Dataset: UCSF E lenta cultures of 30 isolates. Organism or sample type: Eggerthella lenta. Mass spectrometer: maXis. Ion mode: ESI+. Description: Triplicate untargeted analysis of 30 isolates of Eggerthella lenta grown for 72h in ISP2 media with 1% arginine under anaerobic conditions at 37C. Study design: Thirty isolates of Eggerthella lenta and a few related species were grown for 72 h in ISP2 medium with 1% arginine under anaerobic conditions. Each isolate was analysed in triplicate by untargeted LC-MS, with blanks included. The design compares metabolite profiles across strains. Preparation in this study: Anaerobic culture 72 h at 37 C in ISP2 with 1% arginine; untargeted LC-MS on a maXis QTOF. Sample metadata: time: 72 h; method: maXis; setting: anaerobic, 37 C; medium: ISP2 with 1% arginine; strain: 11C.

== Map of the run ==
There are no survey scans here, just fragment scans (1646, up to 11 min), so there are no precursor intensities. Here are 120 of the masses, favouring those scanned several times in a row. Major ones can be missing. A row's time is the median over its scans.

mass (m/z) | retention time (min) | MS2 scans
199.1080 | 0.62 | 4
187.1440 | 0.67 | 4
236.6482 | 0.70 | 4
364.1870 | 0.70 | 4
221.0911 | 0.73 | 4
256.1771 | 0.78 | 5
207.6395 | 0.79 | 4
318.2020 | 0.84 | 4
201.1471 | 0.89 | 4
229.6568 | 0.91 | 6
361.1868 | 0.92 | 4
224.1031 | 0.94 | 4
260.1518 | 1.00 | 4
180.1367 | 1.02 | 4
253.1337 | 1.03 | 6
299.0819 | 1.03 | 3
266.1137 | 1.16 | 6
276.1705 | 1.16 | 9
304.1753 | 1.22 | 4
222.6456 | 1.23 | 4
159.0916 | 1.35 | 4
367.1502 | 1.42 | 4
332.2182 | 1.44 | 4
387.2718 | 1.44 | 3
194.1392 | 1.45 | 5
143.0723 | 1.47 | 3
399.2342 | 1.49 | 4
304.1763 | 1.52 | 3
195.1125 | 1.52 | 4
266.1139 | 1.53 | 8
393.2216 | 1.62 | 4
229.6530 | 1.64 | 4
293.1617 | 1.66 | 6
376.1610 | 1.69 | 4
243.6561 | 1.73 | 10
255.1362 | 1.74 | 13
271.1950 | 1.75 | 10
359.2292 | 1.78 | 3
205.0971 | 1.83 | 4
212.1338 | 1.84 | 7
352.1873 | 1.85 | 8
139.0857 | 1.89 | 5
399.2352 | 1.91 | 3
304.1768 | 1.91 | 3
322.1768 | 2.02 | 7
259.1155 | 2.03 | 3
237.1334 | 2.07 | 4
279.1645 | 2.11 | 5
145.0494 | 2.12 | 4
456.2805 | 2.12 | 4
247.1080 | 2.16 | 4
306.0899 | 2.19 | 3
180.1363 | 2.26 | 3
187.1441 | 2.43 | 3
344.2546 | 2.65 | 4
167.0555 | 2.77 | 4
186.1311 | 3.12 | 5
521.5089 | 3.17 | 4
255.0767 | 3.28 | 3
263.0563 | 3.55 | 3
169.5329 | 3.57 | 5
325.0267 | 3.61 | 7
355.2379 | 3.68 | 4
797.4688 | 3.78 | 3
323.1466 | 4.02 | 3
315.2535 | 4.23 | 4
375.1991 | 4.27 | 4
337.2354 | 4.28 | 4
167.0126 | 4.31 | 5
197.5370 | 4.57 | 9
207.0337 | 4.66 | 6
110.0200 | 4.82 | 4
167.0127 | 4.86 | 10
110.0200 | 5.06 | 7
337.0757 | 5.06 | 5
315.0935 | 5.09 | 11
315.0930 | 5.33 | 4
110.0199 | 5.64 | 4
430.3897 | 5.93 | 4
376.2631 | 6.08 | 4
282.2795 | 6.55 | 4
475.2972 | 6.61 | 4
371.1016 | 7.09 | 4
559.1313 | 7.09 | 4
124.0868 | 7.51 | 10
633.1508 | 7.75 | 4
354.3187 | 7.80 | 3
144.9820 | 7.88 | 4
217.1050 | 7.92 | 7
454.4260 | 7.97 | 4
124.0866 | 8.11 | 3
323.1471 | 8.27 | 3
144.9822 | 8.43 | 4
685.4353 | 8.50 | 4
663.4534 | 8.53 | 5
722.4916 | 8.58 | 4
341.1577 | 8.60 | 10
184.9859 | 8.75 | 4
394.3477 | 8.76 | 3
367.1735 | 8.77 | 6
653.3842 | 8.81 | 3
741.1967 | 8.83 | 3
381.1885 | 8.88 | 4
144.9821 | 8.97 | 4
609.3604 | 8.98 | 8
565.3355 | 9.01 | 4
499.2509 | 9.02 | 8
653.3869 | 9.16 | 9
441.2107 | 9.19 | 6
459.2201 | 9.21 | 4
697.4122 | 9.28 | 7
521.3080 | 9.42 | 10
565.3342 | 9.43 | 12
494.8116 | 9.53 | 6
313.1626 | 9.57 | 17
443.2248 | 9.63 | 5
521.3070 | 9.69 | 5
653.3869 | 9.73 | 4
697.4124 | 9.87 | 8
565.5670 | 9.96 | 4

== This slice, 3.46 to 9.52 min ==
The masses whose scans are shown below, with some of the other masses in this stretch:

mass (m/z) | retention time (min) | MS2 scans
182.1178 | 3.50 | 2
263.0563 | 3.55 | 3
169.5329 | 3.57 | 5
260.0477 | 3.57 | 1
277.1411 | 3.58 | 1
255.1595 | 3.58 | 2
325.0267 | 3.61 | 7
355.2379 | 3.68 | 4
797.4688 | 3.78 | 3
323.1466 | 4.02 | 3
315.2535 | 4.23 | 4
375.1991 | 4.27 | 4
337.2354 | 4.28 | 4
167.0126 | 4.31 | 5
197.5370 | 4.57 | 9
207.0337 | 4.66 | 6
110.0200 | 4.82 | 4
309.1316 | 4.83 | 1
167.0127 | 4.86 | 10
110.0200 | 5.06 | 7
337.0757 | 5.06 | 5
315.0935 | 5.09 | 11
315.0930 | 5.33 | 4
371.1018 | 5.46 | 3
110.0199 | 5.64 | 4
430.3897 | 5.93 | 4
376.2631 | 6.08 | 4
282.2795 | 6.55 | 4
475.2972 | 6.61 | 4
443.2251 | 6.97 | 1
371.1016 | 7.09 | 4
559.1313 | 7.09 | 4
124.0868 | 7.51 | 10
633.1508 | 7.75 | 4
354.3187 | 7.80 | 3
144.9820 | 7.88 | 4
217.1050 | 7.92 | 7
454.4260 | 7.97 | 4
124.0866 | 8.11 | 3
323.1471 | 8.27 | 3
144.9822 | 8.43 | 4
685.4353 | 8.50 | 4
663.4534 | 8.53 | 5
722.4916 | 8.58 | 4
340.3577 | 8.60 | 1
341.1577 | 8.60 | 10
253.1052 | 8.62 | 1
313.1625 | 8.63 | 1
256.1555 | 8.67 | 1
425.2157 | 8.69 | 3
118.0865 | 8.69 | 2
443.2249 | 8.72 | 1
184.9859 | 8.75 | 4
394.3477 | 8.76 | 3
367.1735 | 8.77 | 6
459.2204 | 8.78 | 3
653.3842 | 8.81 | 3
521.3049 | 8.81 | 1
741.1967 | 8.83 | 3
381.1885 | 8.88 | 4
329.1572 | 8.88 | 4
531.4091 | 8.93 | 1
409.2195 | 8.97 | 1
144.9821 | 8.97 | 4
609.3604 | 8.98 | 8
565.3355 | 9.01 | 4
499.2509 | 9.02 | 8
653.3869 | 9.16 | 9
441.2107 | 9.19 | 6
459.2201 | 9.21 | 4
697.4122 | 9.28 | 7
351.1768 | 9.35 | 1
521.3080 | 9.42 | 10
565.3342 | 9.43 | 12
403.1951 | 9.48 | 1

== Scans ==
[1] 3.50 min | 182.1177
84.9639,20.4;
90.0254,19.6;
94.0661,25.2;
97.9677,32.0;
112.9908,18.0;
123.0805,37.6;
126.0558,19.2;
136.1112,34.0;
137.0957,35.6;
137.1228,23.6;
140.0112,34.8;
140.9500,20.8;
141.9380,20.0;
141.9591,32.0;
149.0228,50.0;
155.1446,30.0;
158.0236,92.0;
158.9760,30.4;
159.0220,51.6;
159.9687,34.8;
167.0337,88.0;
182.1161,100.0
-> Mass differences fit CH3NO to 137.0957, CH2O2 to 136.1112, C4H8 to 126.0558. Small ions: 126.0558 C6H8NO2+, 94.0661 C6H8N+.

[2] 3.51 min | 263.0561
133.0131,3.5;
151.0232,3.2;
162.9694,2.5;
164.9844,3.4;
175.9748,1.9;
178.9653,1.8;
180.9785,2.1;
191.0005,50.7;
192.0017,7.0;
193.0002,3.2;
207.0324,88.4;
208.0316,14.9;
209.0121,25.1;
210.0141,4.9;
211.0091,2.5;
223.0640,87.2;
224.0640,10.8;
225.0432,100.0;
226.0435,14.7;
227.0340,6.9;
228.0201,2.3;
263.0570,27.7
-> Reads as siloxane background ion.

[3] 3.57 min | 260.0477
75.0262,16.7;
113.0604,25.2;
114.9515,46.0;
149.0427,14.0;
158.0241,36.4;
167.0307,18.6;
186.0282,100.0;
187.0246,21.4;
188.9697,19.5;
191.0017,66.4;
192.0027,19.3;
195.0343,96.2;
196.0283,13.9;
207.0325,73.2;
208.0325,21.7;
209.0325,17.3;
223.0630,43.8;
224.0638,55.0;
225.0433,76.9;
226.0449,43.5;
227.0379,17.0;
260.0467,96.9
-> Reads as metal adduct ion.

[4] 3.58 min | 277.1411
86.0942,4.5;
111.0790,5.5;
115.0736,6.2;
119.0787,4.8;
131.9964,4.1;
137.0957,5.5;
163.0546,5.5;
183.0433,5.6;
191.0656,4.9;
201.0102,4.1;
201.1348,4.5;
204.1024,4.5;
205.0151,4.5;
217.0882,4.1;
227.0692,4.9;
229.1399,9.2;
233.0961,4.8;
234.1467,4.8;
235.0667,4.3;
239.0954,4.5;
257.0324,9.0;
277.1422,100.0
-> Ion formula probably C14H22NaO4+. This ion alone may not settle the call.

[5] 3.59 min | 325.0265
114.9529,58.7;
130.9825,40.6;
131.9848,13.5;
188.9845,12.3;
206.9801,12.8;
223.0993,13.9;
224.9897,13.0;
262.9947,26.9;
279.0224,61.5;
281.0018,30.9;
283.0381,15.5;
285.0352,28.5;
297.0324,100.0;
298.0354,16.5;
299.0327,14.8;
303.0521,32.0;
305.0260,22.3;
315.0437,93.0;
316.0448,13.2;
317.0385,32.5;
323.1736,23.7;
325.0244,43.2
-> Mass differences fit CO to 297.0324.

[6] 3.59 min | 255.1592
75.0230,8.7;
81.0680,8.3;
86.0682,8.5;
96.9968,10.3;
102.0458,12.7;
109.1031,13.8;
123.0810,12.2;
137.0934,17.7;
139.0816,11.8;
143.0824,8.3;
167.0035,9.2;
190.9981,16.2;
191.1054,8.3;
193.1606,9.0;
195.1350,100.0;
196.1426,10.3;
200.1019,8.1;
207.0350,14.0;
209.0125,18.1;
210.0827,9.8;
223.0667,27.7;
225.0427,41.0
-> Ion formula probably C14H23O4+. This scan alone may not settle the call. Much of the strong signal is not assigned to this ion.

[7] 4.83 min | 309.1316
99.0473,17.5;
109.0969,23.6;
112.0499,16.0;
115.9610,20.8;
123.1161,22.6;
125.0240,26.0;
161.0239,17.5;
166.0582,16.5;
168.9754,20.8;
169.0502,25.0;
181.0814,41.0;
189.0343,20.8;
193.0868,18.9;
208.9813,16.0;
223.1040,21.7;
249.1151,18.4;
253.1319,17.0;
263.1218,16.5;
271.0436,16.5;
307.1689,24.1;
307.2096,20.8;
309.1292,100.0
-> Small ions: 125.0240 C6H5O3+, 112.0499 C4H6N3O+.

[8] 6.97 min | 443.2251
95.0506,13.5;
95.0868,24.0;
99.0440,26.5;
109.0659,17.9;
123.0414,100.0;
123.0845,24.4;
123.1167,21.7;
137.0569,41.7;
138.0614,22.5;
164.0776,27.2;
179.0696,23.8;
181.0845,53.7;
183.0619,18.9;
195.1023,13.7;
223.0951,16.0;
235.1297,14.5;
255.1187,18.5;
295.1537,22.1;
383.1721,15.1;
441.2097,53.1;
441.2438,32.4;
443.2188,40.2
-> Small ions: 123.1167 C9H15+, 109.0659 C7H9O+.

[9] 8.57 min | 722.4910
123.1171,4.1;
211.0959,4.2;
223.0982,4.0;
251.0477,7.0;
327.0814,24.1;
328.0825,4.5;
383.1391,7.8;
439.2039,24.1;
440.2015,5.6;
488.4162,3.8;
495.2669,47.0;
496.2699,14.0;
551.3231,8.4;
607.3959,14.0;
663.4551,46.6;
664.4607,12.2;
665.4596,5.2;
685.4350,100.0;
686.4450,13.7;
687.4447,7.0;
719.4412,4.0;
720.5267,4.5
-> Ion formula probably C44H69NO5P+.

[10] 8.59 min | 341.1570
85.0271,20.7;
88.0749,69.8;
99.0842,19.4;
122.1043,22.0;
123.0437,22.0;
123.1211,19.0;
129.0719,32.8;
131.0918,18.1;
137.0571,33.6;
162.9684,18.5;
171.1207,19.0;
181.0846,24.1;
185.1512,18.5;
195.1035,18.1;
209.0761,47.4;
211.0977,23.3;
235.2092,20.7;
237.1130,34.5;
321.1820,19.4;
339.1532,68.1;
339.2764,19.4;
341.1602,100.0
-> Small ions: 88.0749 C4H10NO+.

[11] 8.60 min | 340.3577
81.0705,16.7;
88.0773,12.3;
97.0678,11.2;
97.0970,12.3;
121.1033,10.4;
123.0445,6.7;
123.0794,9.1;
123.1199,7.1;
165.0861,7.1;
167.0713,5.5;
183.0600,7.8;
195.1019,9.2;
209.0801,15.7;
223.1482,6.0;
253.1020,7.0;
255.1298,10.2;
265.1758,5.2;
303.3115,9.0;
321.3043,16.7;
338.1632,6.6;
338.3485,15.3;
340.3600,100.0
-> Small ions: 123.0445 C7H7O2+, 81.0705 C6H9+.

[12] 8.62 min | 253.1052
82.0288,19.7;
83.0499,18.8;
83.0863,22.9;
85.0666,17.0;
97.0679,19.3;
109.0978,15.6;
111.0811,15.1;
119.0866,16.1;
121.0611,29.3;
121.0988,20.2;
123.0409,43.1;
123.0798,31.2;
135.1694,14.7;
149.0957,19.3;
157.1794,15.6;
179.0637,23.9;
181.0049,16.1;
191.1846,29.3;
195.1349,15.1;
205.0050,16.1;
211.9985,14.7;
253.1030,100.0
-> Small ions: 111.0811 C7H11O+, 83.0863 C6H11+, 83.0499 C5H7O+, 82.0288 C4H4NO+.

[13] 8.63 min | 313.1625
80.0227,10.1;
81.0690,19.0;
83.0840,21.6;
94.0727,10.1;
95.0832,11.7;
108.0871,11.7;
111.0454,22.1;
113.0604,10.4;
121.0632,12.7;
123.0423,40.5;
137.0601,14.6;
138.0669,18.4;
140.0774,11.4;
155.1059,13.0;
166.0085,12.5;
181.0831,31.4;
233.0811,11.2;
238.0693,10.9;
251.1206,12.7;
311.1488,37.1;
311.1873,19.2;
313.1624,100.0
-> Small ions: 113.0604 C6H9O2+.

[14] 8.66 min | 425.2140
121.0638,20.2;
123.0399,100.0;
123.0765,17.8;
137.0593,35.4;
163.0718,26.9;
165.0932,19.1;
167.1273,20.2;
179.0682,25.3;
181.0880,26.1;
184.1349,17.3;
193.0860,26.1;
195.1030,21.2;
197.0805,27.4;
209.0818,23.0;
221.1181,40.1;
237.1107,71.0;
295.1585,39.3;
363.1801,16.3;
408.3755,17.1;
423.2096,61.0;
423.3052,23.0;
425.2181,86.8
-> Ion formula probably C20H34NaO8+. This spectrum alone may not be enough to confirm it.

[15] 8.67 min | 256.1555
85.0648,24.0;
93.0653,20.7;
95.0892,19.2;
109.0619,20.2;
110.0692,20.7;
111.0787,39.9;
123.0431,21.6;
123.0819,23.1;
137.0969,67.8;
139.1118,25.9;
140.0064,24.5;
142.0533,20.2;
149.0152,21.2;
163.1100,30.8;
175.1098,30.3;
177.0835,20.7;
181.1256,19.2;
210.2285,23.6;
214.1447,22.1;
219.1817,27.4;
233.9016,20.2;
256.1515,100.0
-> Mass differences fit C2H2O to 214.1447. Small ions: 137.0969 C9H13O+.

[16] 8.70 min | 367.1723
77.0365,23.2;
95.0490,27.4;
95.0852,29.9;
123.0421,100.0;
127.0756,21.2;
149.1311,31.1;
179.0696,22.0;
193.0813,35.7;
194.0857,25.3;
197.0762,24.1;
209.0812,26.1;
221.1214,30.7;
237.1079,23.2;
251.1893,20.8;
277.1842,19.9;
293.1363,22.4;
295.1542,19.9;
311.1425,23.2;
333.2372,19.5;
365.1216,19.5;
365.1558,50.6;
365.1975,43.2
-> Small ions: 95.0852 C7H11+.

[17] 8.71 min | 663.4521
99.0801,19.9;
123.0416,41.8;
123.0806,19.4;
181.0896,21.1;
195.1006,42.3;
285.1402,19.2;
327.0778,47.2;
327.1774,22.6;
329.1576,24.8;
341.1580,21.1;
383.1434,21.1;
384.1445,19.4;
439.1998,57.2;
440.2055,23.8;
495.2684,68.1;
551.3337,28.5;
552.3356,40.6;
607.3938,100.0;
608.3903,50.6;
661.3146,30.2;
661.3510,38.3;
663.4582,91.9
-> Ion formula probably C42H64O4P+. This scan alone may not settle the call.

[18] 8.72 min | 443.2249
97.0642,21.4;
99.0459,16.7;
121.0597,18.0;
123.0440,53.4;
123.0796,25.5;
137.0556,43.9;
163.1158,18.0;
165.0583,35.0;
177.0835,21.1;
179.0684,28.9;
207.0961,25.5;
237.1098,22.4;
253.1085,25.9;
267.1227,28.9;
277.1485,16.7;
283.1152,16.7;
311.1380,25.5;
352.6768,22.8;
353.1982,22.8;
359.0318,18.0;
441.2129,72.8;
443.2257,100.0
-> Not annotated.

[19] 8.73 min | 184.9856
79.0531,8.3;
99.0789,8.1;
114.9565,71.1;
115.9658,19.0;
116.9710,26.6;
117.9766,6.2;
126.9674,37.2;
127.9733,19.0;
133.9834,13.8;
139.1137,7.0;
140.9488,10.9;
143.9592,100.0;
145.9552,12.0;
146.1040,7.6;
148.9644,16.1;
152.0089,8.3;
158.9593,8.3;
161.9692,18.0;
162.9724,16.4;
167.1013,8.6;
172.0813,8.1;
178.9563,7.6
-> Reads as inorganic or metal-containing ion.

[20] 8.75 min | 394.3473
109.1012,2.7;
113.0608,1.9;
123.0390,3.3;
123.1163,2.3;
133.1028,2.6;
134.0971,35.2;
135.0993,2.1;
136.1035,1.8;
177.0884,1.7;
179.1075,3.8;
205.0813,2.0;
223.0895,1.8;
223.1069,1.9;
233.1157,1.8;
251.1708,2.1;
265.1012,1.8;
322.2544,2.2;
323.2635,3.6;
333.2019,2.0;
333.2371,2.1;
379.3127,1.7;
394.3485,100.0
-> [M+H]+ of C28H43N, probably DODPA, CC(C)(C)CC(C)(C)c1ccc(Nc2ccc(C(C)(C)CC(C)(C)C)cc2)cc1.
Structure candidates for C28H43N [M+H]+, most likely first: DODPA, CC(C)(C)CC(C)(C)c1ccc(Nc2ccc(C(C)(C)CC(C)(C)C)cc2)cc1 (0.79); none of these (0.21)
Assigned peaks: m/z 109.1012 C8H13+; m/z 123.1163 C9H15+; m/z 134.0971 C9H12N+; m/z 322.2544 C23H32N+ (piece *C(C)(C)c1ccc(Nc2ccc(C(C)(C)CC(C)(C)C)cc2)cc1); m/z 394.3485 C28H44N+ precursor

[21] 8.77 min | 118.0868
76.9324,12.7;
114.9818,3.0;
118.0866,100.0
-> The ion is C5H12NO2+. This scan alone may not settle the call.

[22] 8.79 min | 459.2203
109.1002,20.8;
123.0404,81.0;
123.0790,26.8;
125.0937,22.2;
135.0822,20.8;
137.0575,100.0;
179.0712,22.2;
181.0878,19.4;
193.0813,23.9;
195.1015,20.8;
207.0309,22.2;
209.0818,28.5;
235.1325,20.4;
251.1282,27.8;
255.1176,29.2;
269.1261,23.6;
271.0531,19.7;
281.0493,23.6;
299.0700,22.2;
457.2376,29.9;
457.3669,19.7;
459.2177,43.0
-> No confident match or formula.

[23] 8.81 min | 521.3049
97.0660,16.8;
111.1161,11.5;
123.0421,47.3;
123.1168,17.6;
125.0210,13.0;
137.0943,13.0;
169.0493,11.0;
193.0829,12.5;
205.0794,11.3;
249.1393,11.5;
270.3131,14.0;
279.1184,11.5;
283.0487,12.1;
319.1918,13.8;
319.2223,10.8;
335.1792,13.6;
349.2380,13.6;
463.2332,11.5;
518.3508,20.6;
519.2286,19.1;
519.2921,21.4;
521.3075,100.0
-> Small ions: 123.1168 C9H15+, 111.1161 C8H15+.

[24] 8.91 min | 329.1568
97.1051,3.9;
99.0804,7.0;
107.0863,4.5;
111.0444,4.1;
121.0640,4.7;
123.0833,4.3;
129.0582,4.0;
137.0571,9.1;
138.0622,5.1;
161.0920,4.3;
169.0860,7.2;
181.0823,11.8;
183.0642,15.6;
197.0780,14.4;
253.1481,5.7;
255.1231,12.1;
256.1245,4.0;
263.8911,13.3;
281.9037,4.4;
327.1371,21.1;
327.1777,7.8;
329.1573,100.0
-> Ion formula probably C14H26NaO7+. This ion alone may not settle the call.

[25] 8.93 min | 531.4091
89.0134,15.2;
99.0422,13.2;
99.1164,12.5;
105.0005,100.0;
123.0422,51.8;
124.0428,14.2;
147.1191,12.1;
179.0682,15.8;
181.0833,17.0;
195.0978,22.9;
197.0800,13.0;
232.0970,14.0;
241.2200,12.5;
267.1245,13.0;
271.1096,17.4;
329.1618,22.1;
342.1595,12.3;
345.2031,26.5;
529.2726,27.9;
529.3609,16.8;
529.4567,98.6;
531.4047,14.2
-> The ion is C30H59O5S+. This scan alone may not settle the call. Much of the strong signal is not assigned to this ion.

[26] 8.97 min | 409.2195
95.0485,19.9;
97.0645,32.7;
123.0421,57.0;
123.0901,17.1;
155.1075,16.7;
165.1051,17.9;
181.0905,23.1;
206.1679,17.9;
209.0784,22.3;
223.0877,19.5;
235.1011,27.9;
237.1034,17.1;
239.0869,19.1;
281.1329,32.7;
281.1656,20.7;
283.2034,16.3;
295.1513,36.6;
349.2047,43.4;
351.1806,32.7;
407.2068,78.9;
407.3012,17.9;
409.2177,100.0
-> Small ions: 155.1075 C9H15O2+.

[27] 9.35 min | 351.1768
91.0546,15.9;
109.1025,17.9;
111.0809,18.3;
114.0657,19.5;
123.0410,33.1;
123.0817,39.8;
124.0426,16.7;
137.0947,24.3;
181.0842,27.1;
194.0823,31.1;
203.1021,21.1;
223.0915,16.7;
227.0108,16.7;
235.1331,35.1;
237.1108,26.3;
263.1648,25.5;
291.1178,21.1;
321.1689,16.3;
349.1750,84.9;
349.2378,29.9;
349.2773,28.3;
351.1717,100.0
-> Small ions: 123.0817 C8H11O+, 114.0657 C4H8N3O+, 111.0809 C7H11O+, 91.0546 C7H7+. Commonly read as 91.0546 (benzyl or tropylium), though other structures fit.

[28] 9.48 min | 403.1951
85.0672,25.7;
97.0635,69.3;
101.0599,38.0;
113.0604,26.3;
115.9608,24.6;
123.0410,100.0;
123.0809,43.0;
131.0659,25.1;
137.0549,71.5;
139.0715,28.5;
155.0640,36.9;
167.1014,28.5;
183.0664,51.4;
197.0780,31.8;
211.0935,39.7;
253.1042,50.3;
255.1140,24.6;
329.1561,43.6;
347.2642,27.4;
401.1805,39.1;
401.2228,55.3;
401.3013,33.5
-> Small ions: 113.0604 C6H9O2+.

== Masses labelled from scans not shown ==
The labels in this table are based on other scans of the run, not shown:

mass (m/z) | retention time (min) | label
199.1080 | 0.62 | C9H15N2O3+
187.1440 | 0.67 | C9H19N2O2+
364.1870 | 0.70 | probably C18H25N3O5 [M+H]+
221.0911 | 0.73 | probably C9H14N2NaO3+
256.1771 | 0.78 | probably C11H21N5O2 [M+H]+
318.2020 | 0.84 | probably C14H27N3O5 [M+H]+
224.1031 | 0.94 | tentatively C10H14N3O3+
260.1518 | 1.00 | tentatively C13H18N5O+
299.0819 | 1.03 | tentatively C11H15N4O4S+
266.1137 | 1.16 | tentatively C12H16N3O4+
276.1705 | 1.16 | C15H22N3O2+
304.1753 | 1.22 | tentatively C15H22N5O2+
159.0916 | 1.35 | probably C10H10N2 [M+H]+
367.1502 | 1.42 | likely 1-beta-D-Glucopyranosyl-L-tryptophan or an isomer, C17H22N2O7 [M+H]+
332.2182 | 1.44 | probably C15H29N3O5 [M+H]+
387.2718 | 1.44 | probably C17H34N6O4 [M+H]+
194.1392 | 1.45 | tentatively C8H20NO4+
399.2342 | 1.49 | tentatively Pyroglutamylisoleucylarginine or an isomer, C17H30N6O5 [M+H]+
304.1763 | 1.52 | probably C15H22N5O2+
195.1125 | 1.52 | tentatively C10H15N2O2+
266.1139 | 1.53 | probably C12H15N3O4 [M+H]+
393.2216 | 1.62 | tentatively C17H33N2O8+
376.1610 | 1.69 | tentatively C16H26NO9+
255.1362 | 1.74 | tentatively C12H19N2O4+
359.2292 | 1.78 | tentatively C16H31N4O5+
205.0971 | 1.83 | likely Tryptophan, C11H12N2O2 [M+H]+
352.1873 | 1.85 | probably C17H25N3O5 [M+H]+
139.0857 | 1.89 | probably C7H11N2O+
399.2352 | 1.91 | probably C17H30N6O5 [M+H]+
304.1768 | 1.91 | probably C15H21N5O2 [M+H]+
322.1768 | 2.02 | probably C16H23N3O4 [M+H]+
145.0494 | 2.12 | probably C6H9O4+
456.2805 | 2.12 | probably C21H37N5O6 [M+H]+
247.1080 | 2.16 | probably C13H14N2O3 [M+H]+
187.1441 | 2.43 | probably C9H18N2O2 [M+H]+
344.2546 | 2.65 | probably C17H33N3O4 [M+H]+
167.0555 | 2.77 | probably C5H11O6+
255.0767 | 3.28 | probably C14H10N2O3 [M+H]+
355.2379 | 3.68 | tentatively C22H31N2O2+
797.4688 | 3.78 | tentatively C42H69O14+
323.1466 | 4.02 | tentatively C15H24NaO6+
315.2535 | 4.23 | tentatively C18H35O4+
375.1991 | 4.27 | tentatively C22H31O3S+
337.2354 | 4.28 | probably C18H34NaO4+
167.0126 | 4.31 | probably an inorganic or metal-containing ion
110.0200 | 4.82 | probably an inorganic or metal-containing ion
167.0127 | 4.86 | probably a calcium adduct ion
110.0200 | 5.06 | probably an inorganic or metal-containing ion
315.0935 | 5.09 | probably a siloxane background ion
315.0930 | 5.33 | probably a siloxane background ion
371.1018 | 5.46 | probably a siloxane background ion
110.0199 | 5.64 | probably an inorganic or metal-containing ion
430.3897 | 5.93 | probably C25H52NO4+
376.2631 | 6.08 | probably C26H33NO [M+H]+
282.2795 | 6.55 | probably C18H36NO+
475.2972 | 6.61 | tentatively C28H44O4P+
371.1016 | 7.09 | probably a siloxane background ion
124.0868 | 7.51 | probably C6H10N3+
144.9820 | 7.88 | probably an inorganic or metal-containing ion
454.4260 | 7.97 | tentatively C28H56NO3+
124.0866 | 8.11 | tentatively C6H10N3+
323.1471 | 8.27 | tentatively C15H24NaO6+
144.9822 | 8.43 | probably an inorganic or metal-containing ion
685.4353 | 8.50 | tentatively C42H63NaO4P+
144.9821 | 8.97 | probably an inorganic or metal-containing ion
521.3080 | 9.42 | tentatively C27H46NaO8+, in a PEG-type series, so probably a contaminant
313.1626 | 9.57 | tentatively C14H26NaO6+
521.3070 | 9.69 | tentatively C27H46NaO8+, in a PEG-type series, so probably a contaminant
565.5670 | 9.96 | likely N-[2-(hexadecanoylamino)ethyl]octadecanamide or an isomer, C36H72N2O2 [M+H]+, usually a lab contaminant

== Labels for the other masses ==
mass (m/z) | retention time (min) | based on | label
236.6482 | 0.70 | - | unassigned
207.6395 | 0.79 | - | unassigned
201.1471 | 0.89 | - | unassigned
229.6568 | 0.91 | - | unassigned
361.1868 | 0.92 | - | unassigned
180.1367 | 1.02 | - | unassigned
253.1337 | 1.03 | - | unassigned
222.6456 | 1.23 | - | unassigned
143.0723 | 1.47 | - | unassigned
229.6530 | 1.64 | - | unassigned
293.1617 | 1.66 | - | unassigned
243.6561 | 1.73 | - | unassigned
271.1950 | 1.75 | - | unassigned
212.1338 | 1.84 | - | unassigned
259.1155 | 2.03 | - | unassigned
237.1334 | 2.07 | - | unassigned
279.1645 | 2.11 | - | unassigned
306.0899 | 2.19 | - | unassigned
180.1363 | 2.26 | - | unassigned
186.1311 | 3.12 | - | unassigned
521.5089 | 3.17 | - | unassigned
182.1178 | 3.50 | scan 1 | unassigned
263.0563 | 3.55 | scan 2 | probably a siloxane background ion
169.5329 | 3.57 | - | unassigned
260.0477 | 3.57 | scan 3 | probably a metal adduct ion
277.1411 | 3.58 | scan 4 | tentatively C14H22NaO4+
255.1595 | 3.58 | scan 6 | tentatively C14H23O4+ (the spectrum may be mixed)
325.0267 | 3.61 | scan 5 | unassigned
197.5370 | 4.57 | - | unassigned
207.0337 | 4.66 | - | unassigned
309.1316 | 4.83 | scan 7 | unassigned
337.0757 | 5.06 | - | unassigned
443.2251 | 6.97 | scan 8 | unassigned
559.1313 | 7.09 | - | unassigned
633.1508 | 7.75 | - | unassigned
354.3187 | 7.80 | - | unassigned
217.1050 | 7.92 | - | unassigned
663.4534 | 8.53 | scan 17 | tentatively C42H64O4P+
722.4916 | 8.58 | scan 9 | tentatively C44H69NO5P+
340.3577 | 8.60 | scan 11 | unassigned
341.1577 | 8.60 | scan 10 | unassigned
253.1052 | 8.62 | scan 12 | unassigned
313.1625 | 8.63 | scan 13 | unassigned
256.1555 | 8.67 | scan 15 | unassigned
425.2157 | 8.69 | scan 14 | tentatively C20H34NaO8+
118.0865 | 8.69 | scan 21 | probably C5H12NO2+
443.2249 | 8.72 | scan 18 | unassigned
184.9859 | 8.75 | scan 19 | probably an inorganic or metal-containing ion
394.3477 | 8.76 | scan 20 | likely DODPA, C28H43N [M+H]+, usually a lab contaminant
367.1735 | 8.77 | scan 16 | unassigned
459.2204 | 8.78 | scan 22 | unassigned
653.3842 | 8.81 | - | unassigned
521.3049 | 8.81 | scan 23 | unassigned
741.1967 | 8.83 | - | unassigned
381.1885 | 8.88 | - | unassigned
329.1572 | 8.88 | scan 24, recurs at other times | tentatively C14H26NaO7+ (perhaps background, or a peak's tail)
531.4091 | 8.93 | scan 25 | probably C30H59O5S+ (the spectrum may be mixed)
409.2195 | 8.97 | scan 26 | unassigned
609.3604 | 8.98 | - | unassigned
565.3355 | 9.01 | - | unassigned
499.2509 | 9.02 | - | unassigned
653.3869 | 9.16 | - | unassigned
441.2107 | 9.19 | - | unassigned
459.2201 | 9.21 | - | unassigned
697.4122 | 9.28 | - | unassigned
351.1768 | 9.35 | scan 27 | unassigned
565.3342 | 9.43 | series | probably a PEG-type polymer or detergent, in a series 44.026 Da apart in neutral mass
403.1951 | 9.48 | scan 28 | unassigned
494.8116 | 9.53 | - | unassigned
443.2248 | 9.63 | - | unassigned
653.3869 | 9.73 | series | probably a PEG-type polymer or detergent, in a series 44.026 Da apart in neutral mass
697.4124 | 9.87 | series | probably a PEG-type polymer or detergent, in a series 44.026 Da apart in neutral mass